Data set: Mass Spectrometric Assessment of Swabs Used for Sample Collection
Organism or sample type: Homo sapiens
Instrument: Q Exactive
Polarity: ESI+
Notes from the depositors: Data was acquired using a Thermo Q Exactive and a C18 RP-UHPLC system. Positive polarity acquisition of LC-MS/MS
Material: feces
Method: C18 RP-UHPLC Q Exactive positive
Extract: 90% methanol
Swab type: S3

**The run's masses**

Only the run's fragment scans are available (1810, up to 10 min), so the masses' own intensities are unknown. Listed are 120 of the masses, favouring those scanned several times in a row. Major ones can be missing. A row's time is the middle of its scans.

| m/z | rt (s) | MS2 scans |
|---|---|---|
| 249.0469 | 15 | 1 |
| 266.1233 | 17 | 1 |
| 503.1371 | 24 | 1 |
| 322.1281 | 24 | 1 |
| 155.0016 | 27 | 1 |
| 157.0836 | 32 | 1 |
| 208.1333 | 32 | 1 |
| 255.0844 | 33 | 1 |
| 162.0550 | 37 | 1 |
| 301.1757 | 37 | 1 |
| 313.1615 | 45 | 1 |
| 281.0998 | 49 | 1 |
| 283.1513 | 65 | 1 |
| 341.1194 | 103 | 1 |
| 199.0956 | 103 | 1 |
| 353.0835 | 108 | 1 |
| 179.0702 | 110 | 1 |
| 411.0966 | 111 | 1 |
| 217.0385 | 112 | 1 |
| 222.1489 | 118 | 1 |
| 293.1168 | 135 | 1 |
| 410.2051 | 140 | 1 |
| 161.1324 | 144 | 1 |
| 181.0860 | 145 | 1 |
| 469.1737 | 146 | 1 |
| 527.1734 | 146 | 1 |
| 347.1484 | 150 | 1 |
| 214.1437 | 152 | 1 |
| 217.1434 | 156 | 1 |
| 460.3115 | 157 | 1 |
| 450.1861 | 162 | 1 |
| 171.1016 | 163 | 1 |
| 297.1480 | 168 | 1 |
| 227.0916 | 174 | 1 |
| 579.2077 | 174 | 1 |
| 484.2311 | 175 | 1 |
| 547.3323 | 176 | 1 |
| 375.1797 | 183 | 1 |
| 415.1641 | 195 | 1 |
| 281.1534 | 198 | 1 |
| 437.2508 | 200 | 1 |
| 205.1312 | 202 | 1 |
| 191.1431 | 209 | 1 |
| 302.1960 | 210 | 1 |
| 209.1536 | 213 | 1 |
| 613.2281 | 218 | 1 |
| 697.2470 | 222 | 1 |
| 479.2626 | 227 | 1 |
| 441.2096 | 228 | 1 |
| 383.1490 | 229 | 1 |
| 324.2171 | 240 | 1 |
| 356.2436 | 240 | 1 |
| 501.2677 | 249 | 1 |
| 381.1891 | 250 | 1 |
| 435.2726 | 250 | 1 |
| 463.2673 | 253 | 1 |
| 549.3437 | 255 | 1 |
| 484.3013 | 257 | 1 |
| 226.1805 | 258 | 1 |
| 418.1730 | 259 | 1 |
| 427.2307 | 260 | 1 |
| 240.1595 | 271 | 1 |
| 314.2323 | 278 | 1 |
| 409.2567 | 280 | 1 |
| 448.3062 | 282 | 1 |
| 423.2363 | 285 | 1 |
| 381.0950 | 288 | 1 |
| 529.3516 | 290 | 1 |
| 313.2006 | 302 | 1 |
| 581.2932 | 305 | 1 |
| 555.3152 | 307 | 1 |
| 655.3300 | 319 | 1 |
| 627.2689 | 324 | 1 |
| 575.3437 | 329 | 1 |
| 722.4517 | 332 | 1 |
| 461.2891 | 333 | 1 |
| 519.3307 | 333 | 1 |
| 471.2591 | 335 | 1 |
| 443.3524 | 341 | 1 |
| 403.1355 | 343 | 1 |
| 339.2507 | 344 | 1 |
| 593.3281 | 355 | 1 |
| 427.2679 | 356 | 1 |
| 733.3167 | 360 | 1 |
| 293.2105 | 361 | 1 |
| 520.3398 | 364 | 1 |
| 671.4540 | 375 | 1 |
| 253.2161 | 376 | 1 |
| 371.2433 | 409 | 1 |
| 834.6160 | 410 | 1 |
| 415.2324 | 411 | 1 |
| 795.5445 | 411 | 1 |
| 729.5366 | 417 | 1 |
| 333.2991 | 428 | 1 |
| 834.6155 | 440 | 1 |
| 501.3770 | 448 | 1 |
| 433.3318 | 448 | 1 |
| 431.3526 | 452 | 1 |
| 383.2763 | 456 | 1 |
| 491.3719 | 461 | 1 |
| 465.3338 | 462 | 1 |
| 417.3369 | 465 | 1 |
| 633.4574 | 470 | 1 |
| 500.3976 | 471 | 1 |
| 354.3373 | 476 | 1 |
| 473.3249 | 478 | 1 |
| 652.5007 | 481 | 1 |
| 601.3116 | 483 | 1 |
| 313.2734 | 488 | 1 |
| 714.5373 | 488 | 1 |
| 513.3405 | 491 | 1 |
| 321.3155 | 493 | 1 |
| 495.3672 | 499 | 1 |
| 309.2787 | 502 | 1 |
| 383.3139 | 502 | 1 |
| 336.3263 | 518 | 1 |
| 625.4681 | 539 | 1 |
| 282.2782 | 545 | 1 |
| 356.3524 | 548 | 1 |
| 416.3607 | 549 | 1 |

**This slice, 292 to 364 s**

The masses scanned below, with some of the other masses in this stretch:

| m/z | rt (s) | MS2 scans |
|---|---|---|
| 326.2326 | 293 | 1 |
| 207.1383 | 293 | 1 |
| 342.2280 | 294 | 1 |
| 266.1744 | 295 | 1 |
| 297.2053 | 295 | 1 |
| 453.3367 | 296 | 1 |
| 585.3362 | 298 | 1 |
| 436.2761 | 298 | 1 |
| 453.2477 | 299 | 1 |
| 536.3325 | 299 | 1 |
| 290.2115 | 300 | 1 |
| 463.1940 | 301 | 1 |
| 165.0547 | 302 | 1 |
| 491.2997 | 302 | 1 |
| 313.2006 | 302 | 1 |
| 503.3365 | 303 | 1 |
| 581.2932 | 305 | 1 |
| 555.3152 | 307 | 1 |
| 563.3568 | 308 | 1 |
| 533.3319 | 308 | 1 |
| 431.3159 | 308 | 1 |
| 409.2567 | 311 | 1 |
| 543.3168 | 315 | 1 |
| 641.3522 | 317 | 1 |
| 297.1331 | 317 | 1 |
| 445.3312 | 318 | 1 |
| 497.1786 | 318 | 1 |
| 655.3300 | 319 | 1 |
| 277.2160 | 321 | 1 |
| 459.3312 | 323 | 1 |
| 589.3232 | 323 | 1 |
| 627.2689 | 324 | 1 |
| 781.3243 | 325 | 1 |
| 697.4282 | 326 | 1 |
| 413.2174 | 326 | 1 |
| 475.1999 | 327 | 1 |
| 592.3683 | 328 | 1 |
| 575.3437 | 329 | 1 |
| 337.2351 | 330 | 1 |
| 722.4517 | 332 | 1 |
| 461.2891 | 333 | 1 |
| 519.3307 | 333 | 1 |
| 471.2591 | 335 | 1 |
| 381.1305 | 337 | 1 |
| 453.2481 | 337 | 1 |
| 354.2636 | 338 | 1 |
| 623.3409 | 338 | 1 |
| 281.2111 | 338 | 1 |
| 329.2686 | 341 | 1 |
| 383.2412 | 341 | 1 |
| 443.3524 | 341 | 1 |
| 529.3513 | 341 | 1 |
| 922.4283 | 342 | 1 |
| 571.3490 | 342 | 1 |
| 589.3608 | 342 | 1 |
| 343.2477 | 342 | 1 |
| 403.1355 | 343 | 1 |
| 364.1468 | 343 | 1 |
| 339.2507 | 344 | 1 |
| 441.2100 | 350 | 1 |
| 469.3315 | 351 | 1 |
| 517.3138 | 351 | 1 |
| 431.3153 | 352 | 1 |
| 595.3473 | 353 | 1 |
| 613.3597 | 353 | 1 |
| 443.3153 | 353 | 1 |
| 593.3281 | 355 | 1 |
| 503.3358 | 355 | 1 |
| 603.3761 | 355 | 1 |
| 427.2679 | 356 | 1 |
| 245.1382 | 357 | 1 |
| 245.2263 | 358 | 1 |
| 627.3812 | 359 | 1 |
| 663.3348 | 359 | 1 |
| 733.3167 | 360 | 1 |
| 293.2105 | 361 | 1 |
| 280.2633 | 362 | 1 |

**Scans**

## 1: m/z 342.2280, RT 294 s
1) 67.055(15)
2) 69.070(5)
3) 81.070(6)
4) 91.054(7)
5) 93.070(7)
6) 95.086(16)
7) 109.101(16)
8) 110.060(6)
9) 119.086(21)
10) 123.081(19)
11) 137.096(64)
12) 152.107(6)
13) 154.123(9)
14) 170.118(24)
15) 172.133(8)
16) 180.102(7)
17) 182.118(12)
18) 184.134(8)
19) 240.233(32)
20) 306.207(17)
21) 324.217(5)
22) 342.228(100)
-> Best ion formula, uncertain: C18H32NO5+. Estimated probability 0.78.
Annotated peaks:
  67.055 C5H7+
  69.070 C5H9+
  81.070 C6H9+
  91.054 C7H7+
  93.070 C7H9+
  95.086 C7H11+
  109.101 C8H13+
  110.060 C6H8NO+
  119.086 C9H11+
  123.081 C8H11O+
  137.096 C9H13O+
  152.107 C9H14NO+
  154.123 C9H16NO+
  170.118 C9H16NO2+
  172.133 C9H18NO2+
  180.102 C10H14NO2+
  182.118 C10H16NO2+
  184.134 C10H18NO2+
  240.233 C15H30NO+
  306.207 C18H28NO3+ loss of 2 H2O
  324.217 C18H30NO4+ loss of H2O
  342.228 precursor

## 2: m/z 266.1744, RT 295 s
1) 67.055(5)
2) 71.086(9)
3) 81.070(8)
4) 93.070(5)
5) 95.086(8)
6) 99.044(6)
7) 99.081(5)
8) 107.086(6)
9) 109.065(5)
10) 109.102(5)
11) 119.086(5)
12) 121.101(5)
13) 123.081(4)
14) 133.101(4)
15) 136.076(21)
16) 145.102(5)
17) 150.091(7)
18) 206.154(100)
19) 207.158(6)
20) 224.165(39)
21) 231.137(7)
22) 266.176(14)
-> Ion formula C15H24NO3+; adduct and structure open. Estimated probability 0.99.
Annotated peaks:
  67.055 C5H7+
  71.086 C5H11+
  81.070 C6H9+
  93.070 C7H9+
  95.086 C7H11+
  99.044 C5H7O2+
  99.081 C6H11O+
  107.086 C8H11+
  109.065 C7H9O+
  109.102 C8H13+
  119.086 C9H11+
  123.081 C8H11O+
  136.076 C8H10NO+
  145.102 C11H13+
  150.091 C9H12NO+
  206.154 C13H20NO+ loss of C2H4O2
  224.165 C13H22NO2+ loss of C2H2O
  231.137 C15H19O2+ loss of H2O + NH3
  266.176 precursor

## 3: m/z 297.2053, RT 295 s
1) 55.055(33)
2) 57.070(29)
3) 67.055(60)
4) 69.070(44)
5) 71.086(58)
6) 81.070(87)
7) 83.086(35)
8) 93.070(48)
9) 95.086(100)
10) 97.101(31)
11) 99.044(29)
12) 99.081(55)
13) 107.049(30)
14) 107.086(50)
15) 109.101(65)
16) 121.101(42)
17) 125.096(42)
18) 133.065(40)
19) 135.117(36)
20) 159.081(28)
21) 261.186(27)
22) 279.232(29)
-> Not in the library, but it fragments like FA 18:3;O offset by +1.9793 = +O -CH2. Ion C17H29O4+, neutral C17H28O4. The scaffold is a hypothesis.
Annotated peaks:
  55.055 C4H7+
  57.070 C4H9+
  67.055 C5H7+
  69.070 C5H9+
  71.086 C5H11+
  81.070 C6H9+
  83.086 C6H11+
  93.070 C7H9+
  95.086 C7H11+
  97.101 C7H13+
  99.044 C5H7O2+
  99.081 C6H11O+
  107.049 C7H7O+
  107.086 C8H11+
  109.101 C8H13+
  133.065 C9H9O+
  135.117 C10H15+

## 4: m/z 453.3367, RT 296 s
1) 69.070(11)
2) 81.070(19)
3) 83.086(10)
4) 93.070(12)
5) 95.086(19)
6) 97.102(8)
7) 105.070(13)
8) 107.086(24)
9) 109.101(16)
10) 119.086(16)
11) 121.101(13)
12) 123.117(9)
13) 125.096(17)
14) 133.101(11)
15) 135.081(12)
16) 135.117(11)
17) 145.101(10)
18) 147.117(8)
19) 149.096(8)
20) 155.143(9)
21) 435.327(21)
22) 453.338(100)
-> Ion formula C30H45O3+; adduct and structure open. Estimated probability 1.00.
Annotated peaks:
  69.070 C5H9+
  81.070 C6H9+
  83.086 C6H11+
  93.070 C7H9+
  95.086 C7H11+
  97.102 C7H13+
  105.070 C8H9+
  107.086 C8H11+
  109.101 C8H13+
  119.086 C9H11+
  123.117 C9H15+
  135.081 C9H11O+
  135.117 C10H15+
  145.101 C11H13+
  147.117 C11H15+
  149.096 C10H13O+
  155.143 C10H19O+
  435.327 C30H43O2+ loss of H2O
  453.338 precursor

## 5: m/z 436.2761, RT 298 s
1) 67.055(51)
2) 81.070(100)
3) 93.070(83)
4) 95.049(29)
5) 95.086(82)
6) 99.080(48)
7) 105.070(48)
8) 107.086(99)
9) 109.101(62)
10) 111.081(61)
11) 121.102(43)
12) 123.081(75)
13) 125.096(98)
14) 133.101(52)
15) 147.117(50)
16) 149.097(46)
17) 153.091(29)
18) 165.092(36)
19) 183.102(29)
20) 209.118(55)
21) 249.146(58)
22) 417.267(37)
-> Fragments with one fitting formula: 153.091 C9H13O2+, 149.097 C10H13O+, 147.117 C11H15+, 123.081 C8H11O+, 111.081 C7H11O+, 109.101 C8H13+, 107.086 C8H11+, 105.070 C8H9+, 99.080 C6H11O+, 95.086 C7H11+, 95.049 C6H7O+, 93.070 C7H9+, 81.070 C6H9+, 67.055 C5H7+.

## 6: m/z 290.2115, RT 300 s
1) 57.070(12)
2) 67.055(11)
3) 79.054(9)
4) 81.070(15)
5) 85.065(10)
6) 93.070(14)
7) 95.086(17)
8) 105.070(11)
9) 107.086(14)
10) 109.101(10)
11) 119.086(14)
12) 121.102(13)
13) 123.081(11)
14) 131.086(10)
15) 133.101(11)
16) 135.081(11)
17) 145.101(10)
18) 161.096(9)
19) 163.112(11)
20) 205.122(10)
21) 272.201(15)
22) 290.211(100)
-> Ion formula C18H28NO2+; adduct and structure open. Estimated probability 1.00.
Annotated peaks:
  57.070 C4H9+
  67.055 C5H7+
  79.054 C6H7+
  81.070 C6H9+
  85.065 C5H9O+
  93.070 C7H9+
  95.086 C7H11+
  105.070 C8H9+
  107.086 C8H11+
  109.101 C8H13+
  119.086 C9H11+
  123.081 C8H11O+
  131.086 C10H11+
  135.081 C9H11O+
  145.101 C11H13+
  161.096 C11H13O+
  163.112 C11H15O+
  205.122 C13H17O2+ loss of C5H11N
  272.201 C18H26NO+ loss of H2O
  290.211 precursor

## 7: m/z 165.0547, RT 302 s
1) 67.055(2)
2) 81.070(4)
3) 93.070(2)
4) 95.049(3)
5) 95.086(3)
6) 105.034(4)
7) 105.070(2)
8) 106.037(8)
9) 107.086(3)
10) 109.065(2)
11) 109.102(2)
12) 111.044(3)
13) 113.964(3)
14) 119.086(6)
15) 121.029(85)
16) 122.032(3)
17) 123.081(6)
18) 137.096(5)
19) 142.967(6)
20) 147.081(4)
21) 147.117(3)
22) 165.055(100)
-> Ion formula C9H9O3+; adduct and structure open. Estimated probability 0.97.
Annotated peaks:
  81.070 C6H9+ loss of C3O3
  105.034 C7H5O+ loss of C2H4O2
  121.029 C7H5O2+ loss of C2H4O
  165.055 precursor

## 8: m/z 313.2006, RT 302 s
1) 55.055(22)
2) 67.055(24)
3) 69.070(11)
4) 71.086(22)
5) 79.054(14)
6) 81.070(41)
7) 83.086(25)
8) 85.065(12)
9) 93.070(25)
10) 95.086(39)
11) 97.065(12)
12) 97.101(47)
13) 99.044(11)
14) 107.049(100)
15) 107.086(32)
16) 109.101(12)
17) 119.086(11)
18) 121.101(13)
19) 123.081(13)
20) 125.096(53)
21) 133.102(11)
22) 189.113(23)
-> Level 3: related to the [M+H]+ ion of Sterebin A, CC(=O)C=CC1C(C)(O)C(O)C(O)C2C(C)(C)CCCC21C, with +O -CH2 (+1.9793 Da). So [M+H]+ of C17H28O5. The formula is firmer than the structure.
Annotated peaks:
  55.055 C4H7+
  67.055 C5H7+
  69.070 C5H9+
  71.086 C5H11+
  79.054 C6H7+
  81.070 C6H9+
  83.086 C6H11+
  85.065 C5H9O+
  93.070 C7H9+
  95.086 C7H11+
  97.065 C6H9O+
  97.101 C7H13+
  99.044 C5H7O2+
  107.049 C7H7O+
  107.086 C8H11+
  109.101 C8H13+
  119.086 C9H11+
  123.081 C8H11O+

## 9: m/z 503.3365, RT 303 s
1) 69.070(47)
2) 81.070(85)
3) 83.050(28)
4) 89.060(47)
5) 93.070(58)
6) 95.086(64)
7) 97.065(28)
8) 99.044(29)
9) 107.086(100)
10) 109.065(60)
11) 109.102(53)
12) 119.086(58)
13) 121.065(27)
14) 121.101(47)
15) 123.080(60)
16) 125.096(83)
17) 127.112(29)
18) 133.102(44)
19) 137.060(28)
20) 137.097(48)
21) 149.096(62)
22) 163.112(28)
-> Best ion formula, uncertain: C30H47O6+. Estimated probability 0.78.
Annotated peaks:
  69.070 C5H9+
  81.070 C6H9+
  83.050 C5H7O+
  93.070 C7H9+
  95.086 C7H11+
  97.065 C6H9O+
  99.044 C5H7O2+
  107.086 C8H11+
  109.065 C7H9O+
  109.102 C8H13+
  119.086 C9H11+
  121.065 C8H9O+
  123.080 C8H11O+
  127.112 C8H15O+
  137.060 C8H9O2+
  137.097 C9H13O+
  149.096 C10H13O+
  163.112 C11H15O+

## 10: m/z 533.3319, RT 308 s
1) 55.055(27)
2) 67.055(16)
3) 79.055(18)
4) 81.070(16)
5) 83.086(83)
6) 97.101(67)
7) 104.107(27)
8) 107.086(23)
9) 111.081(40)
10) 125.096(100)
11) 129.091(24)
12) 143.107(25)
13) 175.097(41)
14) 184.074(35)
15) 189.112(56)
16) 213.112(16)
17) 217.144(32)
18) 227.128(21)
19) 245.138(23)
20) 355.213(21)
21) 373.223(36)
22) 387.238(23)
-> Best formula C27H48O10 as [M+H]+; not identified further.
Annotated peaks:
  55.055 C4H7+
  67.055 C5H7+
  79.055 C6H7+
  81.070 C6H9+
  83.086 C6H11+
  97.101 C7H13+
  107.086 C8H11+
  111.081 C7H11O+
  129.091 C7H13O2+
  143.107 C8H15O2+
  175.097 C8H15O4+
  189.112 C9H17O4+
  213.112 C11H17O4+
  217.144 C11H21O4+
  227.128 C12H19O4+
  245.138 C12H21O5+
  355.213 C19H31O6+
  373.223 C19H33O7+
  387.238 C20H35O7+

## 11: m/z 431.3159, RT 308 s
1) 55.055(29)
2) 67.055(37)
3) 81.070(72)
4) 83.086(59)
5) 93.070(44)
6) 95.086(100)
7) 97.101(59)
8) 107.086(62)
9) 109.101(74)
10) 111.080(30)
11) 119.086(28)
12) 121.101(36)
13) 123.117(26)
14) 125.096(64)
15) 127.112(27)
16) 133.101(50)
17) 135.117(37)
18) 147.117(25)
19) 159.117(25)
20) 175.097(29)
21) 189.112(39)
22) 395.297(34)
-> Likely formula C27H42O4 ([M+H]+, ion C27H43O4+). Estimated probability 0.80.
Annotated peaks:
  55.055 C4H7+
  67.055 C5H7+
  81.070 C6H9+
  83.086 C6H11+
  93.070 C7H9+
  95.086 C7H11+
  97.101 C7H13+
  107.086 C8H11+
  109.101 C8H13+
  111.080 C7H11O+
  119.086 C9H11+
  123.117 C9H15+
  127.112 C8H15O+
  135.117 C10H15+
  147.117 C11H15+
  159.117 C12H15+
  175.097 C8H15O4+
  189.112 C9H17O4+

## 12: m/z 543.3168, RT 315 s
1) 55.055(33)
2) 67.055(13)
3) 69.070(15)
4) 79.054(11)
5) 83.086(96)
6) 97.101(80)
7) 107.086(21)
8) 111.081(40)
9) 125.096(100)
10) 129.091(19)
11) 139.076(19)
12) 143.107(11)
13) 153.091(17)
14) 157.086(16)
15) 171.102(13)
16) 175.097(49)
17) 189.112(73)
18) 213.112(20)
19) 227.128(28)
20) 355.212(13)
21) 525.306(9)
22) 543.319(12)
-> Ion formula C28H47O10+; adduct and structure open. Another ion of the same compound would help confirm this. Estimated probability 0.94.
Annotated peaks:
  55.055 C4H7+
  67.055 C5H7+
  69.070 C5H9+
  79.054 C6H7+
  83.086 C6H11+
  97.101 C7H13+
  107.086 C8H11+
  111.081 C7H11O+
  129.091 C7H13O2+
  139.076 C8H11O2+
  143.107 C8H15O2+
  153.091 C9H13O2+
  157.086 C8H13O3+
  171.102 C9H15O3+
  175.097 C8H15O4+
  189.112 C9H17O4+
  213.112 C11H17O4+
  227.128 C12H19O4+
  355.212 C19H31O6+
  525.306 C28H45O9+ loss of H2O
  543.319 precursor

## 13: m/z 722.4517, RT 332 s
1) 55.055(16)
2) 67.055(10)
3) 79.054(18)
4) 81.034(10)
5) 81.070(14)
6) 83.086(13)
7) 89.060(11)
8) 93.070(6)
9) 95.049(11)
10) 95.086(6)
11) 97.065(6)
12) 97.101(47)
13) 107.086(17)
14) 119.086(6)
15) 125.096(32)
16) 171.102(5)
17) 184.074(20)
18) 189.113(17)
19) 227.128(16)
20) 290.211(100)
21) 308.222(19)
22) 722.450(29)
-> Fragments with one fitting formula: 119.086 C9H11+, 107.086 C8H11+, 97.101 C7H13+, 97.065 C6H9O+, 95.086 C7H11+, 95.049 C6H7O+, 93.070 C7H9+, 89.060 C4H9O2+, 83.086 C6H11+, 81.070 C6H9+, 81.034 C5H5O+, 79.054 C6H7+, 67.055 C5H7+, 55.055 C4H7+. Formula candidates: C32H68NO16+, score 0.18.

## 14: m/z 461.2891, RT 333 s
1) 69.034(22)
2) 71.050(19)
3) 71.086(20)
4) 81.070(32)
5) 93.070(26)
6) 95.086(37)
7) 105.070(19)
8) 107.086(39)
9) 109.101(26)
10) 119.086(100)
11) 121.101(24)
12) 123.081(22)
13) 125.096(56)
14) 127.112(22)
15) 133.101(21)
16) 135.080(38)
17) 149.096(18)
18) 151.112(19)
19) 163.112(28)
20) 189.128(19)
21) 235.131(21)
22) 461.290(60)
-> Ion formula C27H41O6+; adduct and structure open. Estimated probability 0.97.
Annotated peaks:
  69.034 C4H5O+
  71.050 C4H7O+
  71.086 C5H11+
  81.070 C6H9+
  93.070 C7H9+
  95.086 C7H11+
  105.070 C8H9+
  107.086 C8H11+
  109.101 C8H13+
  119.086 C9H11+
  123.081 C8H11O+
  127.112 C8H15O+
  135.080 C9H11O+
  149.096 C10H13O+
  151.112 C10H15O+
  163.112 C11H15O+
  189.128 C13H17O+
  461.290 precursor

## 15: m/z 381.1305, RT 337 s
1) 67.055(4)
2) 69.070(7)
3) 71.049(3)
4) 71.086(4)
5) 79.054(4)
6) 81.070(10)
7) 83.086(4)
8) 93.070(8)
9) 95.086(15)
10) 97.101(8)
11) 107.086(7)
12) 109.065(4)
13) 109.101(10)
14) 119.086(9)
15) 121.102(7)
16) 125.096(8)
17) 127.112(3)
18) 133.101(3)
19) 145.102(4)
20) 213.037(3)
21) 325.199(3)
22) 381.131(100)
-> Likely formula C20H22O6 ([M+Na]+, ion C20H22NaO6+). Estimated probability 0.72.
Chance of each structure for C20H22O6 [M+Na]+:
  pinoresinol, COc1cc(C2OCC3C(c4ccc(O)c(OC)c4)OCC23)ccc1O: 0.22
  something else: 0.78
Annotated peaks:
  67.055 C5H7+
  69.070 C5H9+
  71.049 C4H7O+
  71.086 C5H11+
  79.054 C6H7+
  81.070 C6H9+
  83.086 C6H11+
  93.070 C7H9+
  95.086 C7H11+
  97.101 C7H13+
  107.086 C8H11+
  109.065 C7H9O+
  109.101 C8H13+
  119.086 C9H11+
  127.112 C8H15O+
  145.102 C11H13+
  213.037 C7H10NaO6+
  381.131 precursor

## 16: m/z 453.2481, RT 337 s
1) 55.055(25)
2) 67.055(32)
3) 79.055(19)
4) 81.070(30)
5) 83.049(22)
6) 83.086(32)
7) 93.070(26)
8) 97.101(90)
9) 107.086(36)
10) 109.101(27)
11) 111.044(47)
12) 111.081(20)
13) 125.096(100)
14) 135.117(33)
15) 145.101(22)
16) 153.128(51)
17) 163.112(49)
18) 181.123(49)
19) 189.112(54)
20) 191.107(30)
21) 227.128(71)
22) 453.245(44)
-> Ion formula C24H37O8+; adduct and structure open. Estimated probability 0.95.
Annotated peaks:
  55.055 C4H7+
  67.055 C5H7+
  79.055 C6H7+
  81.070 C6H9+
  83.049 C5H7O+
  83.086 C6H11+
  93.070 C7H9+
  97.101 C7H13+
  107.086 C8H11+
  109.101 C8H13+
  111.044 C6H7O2+
  111.081 C7H11O+
  135.117 C10H15+
  145.101 C11H13+
  153.128 C10H17O+
  163.112 C11H15O+
  181.123 C11H17O2+
  189.112 C9H17O4+
  191.107 C12H15O2+
  227.128 C12H19O4+
  453.245 precursor

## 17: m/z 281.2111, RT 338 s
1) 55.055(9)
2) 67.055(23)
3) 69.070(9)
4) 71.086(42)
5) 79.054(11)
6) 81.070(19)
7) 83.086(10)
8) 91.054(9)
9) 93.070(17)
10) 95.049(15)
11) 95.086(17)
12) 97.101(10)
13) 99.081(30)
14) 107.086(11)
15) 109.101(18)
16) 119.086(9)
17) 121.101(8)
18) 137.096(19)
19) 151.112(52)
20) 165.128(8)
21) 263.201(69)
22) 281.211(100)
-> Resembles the [M+H-H2O]+ spectrum of FA 18:3;O2 (m/z 293.2111); the precursor differs by -C. Ion formula C17H29O3+. The link is tentative.
Annotated peaks:
  55.055 C4H7+
  67.055 C5H7+
  69.070 C5H9+
  71.086 C5H11+
  79.054 C6H7+
  81.070 C6H9+
  83.086 C6H11+
  91.054 C7H7+
  93.070 C7H9+
  95.049 C6H7O+
  95.086 C7H11+
  97.101 C7H13+
  99.081 C6H11O+
  107.086 C8H11+
  109.101 C8H13+
  119.086 C9H11+
  137.096 C9H13O+
  151.112 C10H15O+
  165.128 C11H17O+
  263.201 C17H27O2+ loss of H2O
  281.211 precursor

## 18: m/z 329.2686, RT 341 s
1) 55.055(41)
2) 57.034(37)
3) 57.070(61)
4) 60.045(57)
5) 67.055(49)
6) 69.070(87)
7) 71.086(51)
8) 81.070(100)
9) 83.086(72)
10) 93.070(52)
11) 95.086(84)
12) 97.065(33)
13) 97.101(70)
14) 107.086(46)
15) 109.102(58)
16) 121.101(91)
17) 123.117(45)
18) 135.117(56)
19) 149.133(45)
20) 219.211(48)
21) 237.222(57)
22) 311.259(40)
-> [M+H]+ of MG 16:1, C19H36O4. Estimated probability 0.97.
Annotated peaks:
  55.055 C4H7+
  57.034 C3H5O+
  57.070 C4H9+
  67.055 C5H7+
  69.070 C5H9+
  71.086 C5H11+
  81.070 C6H9+
  83.086 C6H11+
  93.070 C7H9+
  95.086 C7H11+
  97.065 C6H9O+
  97.101 C7H13+
  107.086 C8H11+
  109.102 C8H13+
  123.117 C9H15+
  135.117 C10H15+
  149.133 C11H17+
  219.211 C16H27+
  237.222 C16H29O+ loss of C3H8O3
  311.259 C19H35O3+ loss of H2O

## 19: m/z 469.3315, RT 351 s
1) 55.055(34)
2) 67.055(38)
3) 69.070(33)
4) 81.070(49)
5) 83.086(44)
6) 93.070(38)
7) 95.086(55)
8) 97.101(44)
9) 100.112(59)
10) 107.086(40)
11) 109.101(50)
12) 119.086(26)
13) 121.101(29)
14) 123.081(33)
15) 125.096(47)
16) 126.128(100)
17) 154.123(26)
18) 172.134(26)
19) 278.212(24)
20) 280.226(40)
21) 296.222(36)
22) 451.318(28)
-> Fragments with one fitting formula: 172.134 C9H18NO2+, 154.123 C9H16NO+, 126.128 C8H16N+, 123.081 C8H11O+, 119.086 C9H11+, 109.101 C8H13+, 107.086 C8H11+, 100.112 C6H14N+, 97.101 C7H13+, 95.086 C7H11+, 93.070 C7H9+, 83.086 C6H11+, 81.070 C6H9+, 69.070 C5H9+, 67.055 C5H7+, 55.055 C4H7+.

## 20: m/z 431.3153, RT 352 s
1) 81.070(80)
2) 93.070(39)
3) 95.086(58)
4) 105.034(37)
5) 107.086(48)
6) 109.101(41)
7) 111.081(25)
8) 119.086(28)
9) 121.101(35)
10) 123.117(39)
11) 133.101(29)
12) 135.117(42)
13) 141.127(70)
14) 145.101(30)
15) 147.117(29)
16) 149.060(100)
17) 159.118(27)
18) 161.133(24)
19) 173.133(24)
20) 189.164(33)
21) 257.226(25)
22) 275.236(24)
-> Ion formula C27H43O4+; adduct and structure open. Estimated probability 0.98.
Annotated peaks:
  81.070 C6H9+
  93.070 C7H9+
  95.086 C7H11+
  105.034 C7H5O+
  107.086 C8H11+
  109.101 C8H13+
  111.081 C7H11O+
  119.086 C9H11+
  123.117 C9H15+
  135.117 C10H15+
  141.127 C9H17O+
  145.101 C11H13+
  147.117 C11H15+
  149.060 C9H9O2+
  159.118 C12H15+
  161.133 C12H17+
  173.133 C13H17+
  189.164 C14H21+
  257.226 C19H29+
  275.236 C19H31O+

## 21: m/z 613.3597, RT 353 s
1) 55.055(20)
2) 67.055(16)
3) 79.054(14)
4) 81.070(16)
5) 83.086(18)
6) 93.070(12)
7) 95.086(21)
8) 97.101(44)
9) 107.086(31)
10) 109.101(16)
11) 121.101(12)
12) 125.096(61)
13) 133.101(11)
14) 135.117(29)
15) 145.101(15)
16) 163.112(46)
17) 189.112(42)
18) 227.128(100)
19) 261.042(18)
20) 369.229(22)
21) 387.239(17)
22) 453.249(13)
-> Likely formula C32H52O11 ([M+H]+, ion C32H53O11+). Estimated probability 0.92.
Annotated peaks:
  55.055 C4H7+
  67.055 C5H7+
  79.054 C6H7+
  81.070 C6H9+
  83.086 C6H11+
  93.070 C7H9+
  95.086 C7H11+
  97.101 C7H13+
  107.086 C8H11+
  109.101 C8H13+
  135.117 C10H15+
  145.101 C11H13+
  163.112 C11H15O+
  189.112 C9H17O4+
  227.128 C12H19O4+
  369.229 C20H33O6+
  387.239 C20H35O7+
  453.249 C24H37O8+

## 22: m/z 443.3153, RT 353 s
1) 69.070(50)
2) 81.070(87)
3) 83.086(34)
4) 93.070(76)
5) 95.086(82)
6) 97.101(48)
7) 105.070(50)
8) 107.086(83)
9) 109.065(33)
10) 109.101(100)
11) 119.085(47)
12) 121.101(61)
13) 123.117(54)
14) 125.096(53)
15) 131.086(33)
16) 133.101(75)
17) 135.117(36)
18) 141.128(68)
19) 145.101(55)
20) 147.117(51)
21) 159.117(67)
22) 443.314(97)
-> Ion formula C28H43O4+; adduct and structure open. Estimated probability 1.00.
Annotated peaks:
  69.070 C5H9+
  81.070 C6H9+
  83.086 C6H11+
  93.070 C7H9+
  95.086 C7H11+
  97.101 C7H13+
  105.070 C8H9+
  107.086 C8H11+
  109.065 C7H9O+
  109.101 C8H13+
  119.085 C9H11+
  123.117 C9H15+
  131.086 C10H11+
  135.117 C10H15+
  141.128 C9H17O+
  145.101 C11H13+
  147.117 C11H15+
  159.117 C12H15+
  443.314 precursor

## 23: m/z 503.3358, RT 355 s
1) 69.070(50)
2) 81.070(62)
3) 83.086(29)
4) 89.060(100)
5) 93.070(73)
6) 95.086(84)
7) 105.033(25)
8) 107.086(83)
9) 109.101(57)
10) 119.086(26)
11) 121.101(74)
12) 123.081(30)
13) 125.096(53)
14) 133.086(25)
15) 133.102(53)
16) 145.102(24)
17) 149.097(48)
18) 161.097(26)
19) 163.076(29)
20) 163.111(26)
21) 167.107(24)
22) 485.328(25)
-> Ion formula C30H47O6+; adduct and structure open. Estimated probability 0.99.
Annotated peaks:
  69.070 C5H9+
  81.070 C6H9+
  83.086 C6H11+
  93.070 C7H9+
  95.086 C7H11+
  105.033 C7H5O+
  107.086 C8H11+
  109.101 C8H13+
  119.086 C9H11+
  123.081 C8H11O+
  145.102 C11H13+
  149.097 C10H13O+
  161.097 C11H13O+
  163.076 C10H11O2+
  163.111 C11H15O+
  167.107 C10H15O2+
  485.328 C30H45O5+ loss of H2O

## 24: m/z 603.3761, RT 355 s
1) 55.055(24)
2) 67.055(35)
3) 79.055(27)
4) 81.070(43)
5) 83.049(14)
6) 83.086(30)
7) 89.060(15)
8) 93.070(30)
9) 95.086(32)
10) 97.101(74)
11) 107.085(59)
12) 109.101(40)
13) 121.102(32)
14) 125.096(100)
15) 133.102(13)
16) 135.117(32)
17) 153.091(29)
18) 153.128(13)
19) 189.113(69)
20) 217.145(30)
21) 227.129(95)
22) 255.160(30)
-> Fragments with one fitting formula: 153.128 C10H17O+, 135.117 C10H15+, 109.101 C8H13+, 107.085 C8H11+, 97.101 C7H13+, 95.086 C7H11+, 93.070 C7H9+, 89.060 C4H9O2+, 83.086 C6H11+, 83.049 C5H7O+, 81.070 C6H9+, 79.055 C6H7+, 67.055 C5H7+, 55.055 C4H7+. Formula candidates: C32H51N4O7+, score 0.11; C31H55O11+, score 0.09.

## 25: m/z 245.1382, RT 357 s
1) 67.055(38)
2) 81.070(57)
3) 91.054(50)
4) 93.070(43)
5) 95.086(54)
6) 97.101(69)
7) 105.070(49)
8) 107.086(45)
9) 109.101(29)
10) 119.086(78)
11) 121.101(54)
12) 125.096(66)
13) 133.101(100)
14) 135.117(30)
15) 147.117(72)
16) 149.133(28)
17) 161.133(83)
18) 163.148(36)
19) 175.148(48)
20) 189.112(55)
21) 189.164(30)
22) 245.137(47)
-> Best ion formula, uncertain: C12H21O5+. Possibly formed in the source. Estimated probability 0.63.
Annotated peaks:
  67.055 C5H7+
  81.070 C6H9+
  91.054 C7H7+
  93.070 C7H9+
  95.086 C7H11+
  97.101 C7H13+
  105.070 C8H9+
  107.086 C8H11+
  109.101 C8H13+
  119.086 C9H11+
  135.117 C10H15+
  147.117 C11H15+
  149.133 C11H17+ loss of CH4O5
  189.112 C9H17O4+ loss of C3H4O
  245.137 precursor

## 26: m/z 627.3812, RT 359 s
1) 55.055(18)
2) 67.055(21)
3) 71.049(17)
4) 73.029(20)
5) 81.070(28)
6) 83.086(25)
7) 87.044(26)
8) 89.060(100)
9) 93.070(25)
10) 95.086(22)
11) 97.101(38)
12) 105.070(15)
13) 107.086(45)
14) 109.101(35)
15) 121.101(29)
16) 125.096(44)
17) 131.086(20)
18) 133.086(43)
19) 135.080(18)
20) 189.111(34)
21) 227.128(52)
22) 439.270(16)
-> Fragments with one fitting formula: 135.080 C9H11O+, 131.086 C10H11+, 109.101 C8H13+, 107.086 C8H11+, 105.070 C8H9+, 97.101 C7H13+, 95.086 C7H11+, 93.070 C7H9+, 89.060 C4H9O2+, 87.044 C4H7O2+, 83.086 C6H11+, 81.070 C6H9+, 73.029 C3H5O2+, 71.049 C4H7O+, 67.055 C5H7+, 55.055 C4H7+. Commonly read as 89.060 (polyethylene glycol unit), though other structures fit.

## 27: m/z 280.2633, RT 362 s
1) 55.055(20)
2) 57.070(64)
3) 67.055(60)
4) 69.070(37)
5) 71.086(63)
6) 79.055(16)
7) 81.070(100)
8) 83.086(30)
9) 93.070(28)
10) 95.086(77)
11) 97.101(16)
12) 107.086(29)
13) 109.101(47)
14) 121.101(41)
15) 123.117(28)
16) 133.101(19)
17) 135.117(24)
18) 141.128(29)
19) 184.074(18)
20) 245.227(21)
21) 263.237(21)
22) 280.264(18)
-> Tentatively the lipid FA 18:2 amide (C18H33NO, [M+H]+). Estimated probability 0.64.
Annotated peaks:
  55.055 C4H7+
  57.070 C4H9+
  67.055 C5H7+
  69.070 C5H9+
  71.086 C5H11+
  79.055 C6H7+
  81.070 C6H9+
  83.086 C6H11+
  93.070 C7H9+
  95.086 C7H11+
  97.101 C7H13+
  107.086 C8H11+
  109.101 C8H13+
  123.117 C9H15+
  135.117 C10H15+
  141.128 C9H17O+
  245.227 C18H29+ loss of H2O + NH3
  263.237 C18H31O+ loss of NH3
  280.264 precursor

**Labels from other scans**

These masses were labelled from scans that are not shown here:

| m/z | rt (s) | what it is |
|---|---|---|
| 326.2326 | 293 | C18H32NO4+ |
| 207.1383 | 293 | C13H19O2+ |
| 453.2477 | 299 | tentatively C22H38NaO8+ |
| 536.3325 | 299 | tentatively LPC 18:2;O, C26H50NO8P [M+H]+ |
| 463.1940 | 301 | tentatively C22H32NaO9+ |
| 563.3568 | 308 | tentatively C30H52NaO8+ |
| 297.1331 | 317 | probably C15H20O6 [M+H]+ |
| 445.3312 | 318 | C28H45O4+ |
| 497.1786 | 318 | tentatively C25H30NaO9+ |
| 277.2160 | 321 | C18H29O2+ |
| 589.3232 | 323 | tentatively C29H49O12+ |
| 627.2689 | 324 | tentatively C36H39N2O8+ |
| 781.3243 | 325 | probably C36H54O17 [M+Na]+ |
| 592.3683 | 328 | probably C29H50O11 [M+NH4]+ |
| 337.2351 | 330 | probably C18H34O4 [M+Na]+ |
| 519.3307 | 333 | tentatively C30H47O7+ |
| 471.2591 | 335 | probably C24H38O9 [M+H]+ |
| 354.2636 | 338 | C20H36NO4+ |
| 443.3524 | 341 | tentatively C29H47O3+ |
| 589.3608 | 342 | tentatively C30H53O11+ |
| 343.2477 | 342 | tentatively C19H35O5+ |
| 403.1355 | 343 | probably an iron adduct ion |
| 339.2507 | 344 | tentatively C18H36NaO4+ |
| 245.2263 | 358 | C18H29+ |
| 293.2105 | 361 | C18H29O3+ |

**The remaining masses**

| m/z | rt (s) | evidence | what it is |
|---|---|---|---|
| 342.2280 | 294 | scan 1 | tentatively C18H32NO5+ |
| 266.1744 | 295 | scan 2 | C15H24NO3+ |
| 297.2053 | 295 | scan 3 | C17H29O4+ |
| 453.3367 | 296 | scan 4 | C30H45O3+ |
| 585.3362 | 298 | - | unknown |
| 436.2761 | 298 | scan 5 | unknown |
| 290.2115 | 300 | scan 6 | C18H28NO2+ |
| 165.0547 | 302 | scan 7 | C9H9O3+ |
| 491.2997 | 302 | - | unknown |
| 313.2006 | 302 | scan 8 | probably C17H28O5 [M+H]+ |
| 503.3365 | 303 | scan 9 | tentatively C30H47O6+ |
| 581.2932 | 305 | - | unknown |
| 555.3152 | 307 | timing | probably [M+Na]+ of the molecule that gives 533.3319 (C27H48O10) |
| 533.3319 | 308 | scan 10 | probably C27H48O10 [M+H]+ |
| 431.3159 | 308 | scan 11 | probably C27H42O4 [M+H]+ |
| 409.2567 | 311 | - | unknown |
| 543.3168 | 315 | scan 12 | probably C28H47O10+ |
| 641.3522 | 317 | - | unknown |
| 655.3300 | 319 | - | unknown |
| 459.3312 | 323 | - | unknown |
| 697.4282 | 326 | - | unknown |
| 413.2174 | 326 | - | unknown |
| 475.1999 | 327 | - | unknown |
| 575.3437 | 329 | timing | probably [M+H]+ of the molecule that gives 592.3683 (C29H50O11) |
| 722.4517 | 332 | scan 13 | unknown |
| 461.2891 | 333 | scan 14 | C27H41O6+ |
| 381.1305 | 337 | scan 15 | probably C20H22O6 [M+Na]+ |
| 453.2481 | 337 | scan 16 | C24H37O8+ |
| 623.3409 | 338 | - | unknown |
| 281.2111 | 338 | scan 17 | C17H29O3+ |
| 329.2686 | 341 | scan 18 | MG 16:1, C19H36O4 [M+H]+ |
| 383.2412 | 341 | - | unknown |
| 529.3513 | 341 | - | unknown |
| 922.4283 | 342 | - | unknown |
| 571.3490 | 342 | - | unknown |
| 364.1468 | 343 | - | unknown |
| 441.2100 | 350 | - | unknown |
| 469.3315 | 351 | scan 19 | unknown |
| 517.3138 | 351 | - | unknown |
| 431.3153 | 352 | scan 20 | C27H43O4+ |
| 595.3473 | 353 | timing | probably [M+H-H2O]+ of the molecule that gives 613.3597 (C32H52O11) |
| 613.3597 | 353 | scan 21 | probably C32H52O11 [M+H]+ |
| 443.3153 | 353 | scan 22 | C28H43O4+ |
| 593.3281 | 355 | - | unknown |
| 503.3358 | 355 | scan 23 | C30H47O6+ |
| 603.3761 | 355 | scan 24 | unknown |
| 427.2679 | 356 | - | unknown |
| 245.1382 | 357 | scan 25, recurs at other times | tentatively C12H21O5+ (perhaps background, or a peak's tail) |
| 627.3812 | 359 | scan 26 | unknown |
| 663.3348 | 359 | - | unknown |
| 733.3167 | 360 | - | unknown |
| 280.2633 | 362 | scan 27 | tentatively FA 18:2 amide, C18H33NO [M+H]+ |

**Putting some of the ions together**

- At 308 s, 2 masses probably come from one molecule, C27H48O10: 533.3319 [M+H]+ and 555.3152 [M+Na]+.
- At 328 s, 2 masses probably come from one molecule, C29H50O11: 592.3683 [M+NH4]+ and 575.3437 [M+H]+.
- At 353 s, 2 masses probably come from one molecule, C32H52O11: 613.3597 [M+H]+ and 595.3473 [M+H-H2O]+.